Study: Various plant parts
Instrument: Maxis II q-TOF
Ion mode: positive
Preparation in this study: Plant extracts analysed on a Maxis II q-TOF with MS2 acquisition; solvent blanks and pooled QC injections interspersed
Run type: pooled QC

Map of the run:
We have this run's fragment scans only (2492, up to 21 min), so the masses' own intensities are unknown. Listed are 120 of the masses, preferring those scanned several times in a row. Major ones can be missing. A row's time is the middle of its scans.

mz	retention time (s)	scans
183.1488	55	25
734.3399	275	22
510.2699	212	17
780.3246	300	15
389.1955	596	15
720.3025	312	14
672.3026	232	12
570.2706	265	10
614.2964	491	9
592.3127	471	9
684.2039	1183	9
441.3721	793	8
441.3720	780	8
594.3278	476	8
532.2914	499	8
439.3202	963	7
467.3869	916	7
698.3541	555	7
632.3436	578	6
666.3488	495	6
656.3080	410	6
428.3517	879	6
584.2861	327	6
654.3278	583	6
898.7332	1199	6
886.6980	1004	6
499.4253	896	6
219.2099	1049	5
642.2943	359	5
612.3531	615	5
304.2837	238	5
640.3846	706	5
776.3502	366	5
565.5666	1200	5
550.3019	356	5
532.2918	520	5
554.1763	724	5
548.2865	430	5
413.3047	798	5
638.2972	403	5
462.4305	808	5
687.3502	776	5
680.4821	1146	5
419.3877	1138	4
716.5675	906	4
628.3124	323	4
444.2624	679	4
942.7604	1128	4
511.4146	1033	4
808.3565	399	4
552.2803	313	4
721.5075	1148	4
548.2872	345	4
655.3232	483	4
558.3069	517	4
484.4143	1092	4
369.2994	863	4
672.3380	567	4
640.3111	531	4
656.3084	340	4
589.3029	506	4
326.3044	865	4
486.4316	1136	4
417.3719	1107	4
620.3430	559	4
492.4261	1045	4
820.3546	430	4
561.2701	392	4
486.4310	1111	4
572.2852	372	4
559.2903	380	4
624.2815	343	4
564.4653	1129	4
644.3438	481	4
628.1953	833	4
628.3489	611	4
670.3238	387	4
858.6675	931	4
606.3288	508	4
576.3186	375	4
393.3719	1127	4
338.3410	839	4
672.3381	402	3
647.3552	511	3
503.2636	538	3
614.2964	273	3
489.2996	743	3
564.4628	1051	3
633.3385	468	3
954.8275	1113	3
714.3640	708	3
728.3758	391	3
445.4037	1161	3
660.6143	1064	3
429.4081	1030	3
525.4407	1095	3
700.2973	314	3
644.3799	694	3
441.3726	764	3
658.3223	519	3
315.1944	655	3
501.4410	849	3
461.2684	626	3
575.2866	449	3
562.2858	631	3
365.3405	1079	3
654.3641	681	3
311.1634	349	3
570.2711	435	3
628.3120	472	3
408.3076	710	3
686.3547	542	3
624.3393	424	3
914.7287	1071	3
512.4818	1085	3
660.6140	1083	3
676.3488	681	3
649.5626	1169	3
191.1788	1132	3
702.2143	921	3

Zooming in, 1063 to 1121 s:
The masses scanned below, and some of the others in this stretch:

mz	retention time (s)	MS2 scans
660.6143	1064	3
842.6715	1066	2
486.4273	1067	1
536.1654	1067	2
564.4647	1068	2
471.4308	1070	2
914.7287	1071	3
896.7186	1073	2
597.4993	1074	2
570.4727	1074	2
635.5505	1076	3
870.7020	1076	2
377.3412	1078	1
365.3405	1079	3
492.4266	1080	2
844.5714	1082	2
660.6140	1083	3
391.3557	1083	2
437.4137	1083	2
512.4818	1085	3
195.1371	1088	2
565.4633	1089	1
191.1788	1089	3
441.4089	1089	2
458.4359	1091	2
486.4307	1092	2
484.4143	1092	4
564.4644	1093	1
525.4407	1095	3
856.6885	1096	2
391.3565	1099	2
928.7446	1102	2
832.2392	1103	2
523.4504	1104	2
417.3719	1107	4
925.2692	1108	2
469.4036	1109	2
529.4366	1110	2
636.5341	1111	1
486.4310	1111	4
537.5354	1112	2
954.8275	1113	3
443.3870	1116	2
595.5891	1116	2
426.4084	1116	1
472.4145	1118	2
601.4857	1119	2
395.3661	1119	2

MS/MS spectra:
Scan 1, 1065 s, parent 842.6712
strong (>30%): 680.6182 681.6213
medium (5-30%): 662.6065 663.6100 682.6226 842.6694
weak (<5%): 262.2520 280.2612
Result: Assigned product ions: 680.6182 C42H82NO5+, 662.6065 C42H80NO4+. The ion is C48H92NO10+. Class: Sphingolipids.

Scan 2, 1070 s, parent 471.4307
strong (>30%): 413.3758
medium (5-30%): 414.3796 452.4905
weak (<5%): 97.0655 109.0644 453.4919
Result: Tentative composition C31H55N2O+. Another ion of the same compound would help confirm this.

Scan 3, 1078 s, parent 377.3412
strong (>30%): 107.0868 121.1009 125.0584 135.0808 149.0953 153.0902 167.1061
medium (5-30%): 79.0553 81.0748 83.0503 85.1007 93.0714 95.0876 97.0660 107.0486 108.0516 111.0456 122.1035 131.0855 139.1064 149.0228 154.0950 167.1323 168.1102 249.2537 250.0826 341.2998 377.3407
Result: Fragments: 167.1061 C10H15O2+, 153.0902 C9H13O2+, 121.1009 C9H13+, 107.0868 C8H11+. Tentative composition C25H45O2+.

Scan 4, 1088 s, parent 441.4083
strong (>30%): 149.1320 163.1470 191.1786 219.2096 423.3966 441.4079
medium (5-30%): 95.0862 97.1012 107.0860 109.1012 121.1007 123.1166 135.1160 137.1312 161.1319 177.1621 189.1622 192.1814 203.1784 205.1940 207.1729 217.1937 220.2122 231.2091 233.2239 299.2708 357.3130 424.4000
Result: Fragment formulas: 423.3966 C31H51+, 219.2096 C16H27+, 191.1786 C14H23+. The ion is C31H53O+. Class: Prenol lipids.

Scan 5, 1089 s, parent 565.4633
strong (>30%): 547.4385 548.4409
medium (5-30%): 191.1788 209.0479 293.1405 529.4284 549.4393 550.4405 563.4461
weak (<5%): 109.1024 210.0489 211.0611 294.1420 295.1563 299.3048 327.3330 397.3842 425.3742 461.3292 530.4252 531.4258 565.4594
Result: Tentative composition C38H61O3+. A better scan would help confirm this. Some main peaks are unassigned, so the spectrum may be mixed.

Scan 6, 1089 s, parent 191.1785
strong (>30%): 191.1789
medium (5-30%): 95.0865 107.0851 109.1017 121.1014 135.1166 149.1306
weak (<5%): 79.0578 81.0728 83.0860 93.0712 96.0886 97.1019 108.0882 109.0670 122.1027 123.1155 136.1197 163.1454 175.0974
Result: Fragment formulas: 135.1166 C10H15+, 121.1014 C9H13+, 95.0865 C7H11+. The ion is C14H23+.

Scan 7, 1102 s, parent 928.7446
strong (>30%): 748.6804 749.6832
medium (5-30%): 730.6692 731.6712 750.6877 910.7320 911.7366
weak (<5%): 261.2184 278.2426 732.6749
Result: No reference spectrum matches. No formula scored well. Precursor loses H2O to 910.7320, C6H12O6 to 748.6804.

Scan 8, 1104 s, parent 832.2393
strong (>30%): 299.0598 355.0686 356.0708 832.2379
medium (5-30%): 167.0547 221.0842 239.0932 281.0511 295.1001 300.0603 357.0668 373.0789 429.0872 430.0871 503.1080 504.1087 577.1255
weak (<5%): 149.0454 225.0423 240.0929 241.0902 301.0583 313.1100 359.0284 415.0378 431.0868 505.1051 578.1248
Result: Likely siloxane background ion.

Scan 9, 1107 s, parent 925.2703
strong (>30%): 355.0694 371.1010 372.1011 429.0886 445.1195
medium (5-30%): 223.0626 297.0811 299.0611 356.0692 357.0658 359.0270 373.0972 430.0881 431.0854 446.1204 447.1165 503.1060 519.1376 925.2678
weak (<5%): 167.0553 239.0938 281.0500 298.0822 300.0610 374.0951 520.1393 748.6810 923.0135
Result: Likely siloxane background ion.

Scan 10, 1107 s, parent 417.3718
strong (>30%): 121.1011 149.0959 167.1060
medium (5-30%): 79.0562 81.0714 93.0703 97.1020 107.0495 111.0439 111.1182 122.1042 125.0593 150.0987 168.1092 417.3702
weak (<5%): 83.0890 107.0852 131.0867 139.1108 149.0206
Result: Assigned product ions: 167.1060 C10H15O2+, 149.0959 C10H13O+, 125.0593 C7H9O2+, 121.1011 C9H13+, 107.0495 C7H7O+, 93.0703 C7H9+. Tentative composition C28H49O2+.

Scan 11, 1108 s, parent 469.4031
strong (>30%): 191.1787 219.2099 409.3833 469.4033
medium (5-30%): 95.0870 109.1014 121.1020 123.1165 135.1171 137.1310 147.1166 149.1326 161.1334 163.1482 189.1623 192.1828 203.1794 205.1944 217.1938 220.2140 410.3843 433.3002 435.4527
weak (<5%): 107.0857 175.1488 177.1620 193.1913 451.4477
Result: Peaks explained: 409.3833 C30H49+, 219.2099 C16H27+, 191.1787 C14H23+, 163.1482 C12H19+. The ion is C32H53O2+. Class: Prenol lipids.

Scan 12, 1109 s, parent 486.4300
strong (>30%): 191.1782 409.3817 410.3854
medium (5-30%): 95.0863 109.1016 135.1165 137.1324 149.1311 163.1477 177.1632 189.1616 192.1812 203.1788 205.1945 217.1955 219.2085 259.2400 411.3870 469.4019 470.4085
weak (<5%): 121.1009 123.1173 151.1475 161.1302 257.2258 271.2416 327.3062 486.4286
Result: Assigned ions: 409.3817 C30H49+, 191.1782 C14H23+. The ion is C32H56NO2+. Class: Prenol lipids.

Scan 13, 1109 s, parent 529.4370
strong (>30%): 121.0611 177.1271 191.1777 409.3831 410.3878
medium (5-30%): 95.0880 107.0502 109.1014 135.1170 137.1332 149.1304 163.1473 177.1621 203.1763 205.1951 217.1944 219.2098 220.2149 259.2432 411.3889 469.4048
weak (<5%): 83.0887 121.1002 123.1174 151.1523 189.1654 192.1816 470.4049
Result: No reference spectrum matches. Candidate ion formulas, none certain: C33H57N2O3+ 0.29. By mass alone: 137.1332 C10H17+, 135.1170 C10H15+.

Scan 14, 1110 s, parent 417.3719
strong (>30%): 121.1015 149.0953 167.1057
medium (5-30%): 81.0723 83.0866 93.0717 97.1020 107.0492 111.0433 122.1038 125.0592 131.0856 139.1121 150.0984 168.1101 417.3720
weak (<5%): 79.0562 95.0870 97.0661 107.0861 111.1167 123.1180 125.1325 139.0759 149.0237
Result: Assigned product ions: 167.1057 C10H15O2+, 121.1015 C9H13+. Tentative composition C28H49O2+.

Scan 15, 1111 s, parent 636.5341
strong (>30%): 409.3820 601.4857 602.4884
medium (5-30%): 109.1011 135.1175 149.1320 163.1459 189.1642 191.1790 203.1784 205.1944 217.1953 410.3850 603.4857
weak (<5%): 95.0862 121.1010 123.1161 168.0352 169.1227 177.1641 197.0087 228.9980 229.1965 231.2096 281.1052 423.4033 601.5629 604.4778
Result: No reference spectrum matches. Candidate ion formulas, none certain: C42H70NO3+ 0.53. Under C42H70NO3+: fragments: 409.3820 C30H49+, 191.1790 C14H23+.

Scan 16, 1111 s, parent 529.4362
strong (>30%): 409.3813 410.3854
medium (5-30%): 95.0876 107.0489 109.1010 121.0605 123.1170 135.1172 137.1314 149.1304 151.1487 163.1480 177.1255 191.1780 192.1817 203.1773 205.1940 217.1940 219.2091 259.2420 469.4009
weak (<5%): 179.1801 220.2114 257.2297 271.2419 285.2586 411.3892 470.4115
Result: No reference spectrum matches. Candidate ion formulas, none certain: C33H57N2O3+ 0.29. By mass alone: 151.1487 C11H19+, 135.1172 C10H15+.

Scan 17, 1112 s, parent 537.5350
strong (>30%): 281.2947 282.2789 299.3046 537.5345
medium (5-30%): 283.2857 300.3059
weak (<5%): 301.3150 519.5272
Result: Peaks explained: 299.3046 C18H39N2O+, 281.2947 C18H37N2+. Tentatively N-[2-(hexadecanoylamino)ethyl]hexadecanamide, CCCCCCCCCCCCCCCC(=O)NCCNC(=O)CCCCCCCCCCCCCCC or a related isomer (C34H68N2O2, [M+H]+). Class: Fatty Acyls.

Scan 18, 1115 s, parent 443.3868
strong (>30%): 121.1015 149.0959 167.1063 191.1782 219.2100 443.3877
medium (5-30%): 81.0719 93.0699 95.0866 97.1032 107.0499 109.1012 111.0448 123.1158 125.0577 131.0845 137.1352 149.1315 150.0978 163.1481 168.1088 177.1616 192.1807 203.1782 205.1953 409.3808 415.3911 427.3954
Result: Assigned product ions: 167.1063 C10H15O2+, 149.0959 C10H13O+. The ion is C30H51O2+.

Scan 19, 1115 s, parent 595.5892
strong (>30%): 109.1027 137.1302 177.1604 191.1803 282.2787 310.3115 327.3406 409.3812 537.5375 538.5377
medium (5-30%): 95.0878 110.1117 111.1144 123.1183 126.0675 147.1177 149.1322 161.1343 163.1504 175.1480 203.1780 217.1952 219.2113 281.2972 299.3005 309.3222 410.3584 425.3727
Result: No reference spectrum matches. No formula scored well. By mass alone: 123.1183 C9H15+, 109.1027 C8H13+.

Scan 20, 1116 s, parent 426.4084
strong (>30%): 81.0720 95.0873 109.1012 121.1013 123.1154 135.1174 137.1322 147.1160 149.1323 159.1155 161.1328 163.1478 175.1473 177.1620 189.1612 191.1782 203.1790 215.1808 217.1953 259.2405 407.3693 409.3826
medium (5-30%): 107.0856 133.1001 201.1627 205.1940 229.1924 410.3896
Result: The ion is C30H52N+.

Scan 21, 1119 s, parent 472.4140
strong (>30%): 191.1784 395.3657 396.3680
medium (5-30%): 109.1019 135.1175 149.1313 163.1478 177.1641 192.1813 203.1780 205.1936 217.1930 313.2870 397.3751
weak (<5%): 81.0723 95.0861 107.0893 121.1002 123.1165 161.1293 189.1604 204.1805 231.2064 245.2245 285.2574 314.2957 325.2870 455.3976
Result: Fragments: 395.3657 C29H47+, 191.1784 C14H23+, 177.1641 C13H21+. Likely formula C31H50O2 ([M+NH4]+, ion C31H54NO2+).

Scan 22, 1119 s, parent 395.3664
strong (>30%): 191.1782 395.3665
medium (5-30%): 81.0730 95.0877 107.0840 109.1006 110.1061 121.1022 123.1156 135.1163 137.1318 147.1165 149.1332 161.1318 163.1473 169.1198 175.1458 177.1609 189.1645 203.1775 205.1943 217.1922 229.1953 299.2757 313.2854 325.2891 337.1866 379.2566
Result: Tentative composition C29H47+. A better scan would help confirm this.

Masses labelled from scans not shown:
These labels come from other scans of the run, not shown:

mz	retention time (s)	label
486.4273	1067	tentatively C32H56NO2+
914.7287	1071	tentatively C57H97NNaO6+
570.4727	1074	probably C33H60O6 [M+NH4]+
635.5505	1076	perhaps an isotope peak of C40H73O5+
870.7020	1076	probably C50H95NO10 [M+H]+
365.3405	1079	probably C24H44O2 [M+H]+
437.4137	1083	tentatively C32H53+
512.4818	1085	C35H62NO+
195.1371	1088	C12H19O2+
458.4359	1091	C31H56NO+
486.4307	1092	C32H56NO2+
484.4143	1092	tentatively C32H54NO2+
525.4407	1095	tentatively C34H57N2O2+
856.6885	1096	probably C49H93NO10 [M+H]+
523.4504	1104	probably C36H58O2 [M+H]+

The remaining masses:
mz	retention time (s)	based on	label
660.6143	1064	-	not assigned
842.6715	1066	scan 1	C48H92NO10+
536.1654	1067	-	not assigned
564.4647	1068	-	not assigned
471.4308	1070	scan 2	tentatively C31H55N2O+
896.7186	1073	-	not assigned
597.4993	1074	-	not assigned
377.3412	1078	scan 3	tentatively C25H45O2+
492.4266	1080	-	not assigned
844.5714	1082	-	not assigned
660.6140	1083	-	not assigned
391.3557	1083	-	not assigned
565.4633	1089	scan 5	tentatively C38H61O3+ (the spectrum may be mixed)
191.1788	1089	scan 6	C14H23+
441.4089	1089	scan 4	C31H53O+
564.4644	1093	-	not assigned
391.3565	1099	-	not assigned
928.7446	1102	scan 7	not assigned
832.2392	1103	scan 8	probably a siloxane background ion
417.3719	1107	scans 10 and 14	tentatively C28H49O2+
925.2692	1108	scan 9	probably a siloxane background ion
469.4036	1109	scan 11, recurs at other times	C32H53O2+ (perhaps background, or a peak's tail)
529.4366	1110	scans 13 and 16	not assigned
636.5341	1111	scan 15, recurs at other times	not assigned (perhaps background, or a peak's tail)
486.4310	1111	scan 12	C32H56NO2+
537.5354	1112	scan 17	tentatively N-[2-(hexadecanoylamino)ethyl]hexadecanamide or an isomer, C34H68N2O2 [M+H]+, usually a lab contaminant
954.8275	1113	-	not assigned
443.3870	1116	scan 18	C30H51O2+
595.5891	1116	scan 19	not assigned
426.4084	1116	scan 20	C30H52N+
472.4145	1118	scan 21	probably C31H50O2 [M+NH4]+
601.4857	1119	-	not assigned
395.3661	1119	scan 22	tentatively C29H47+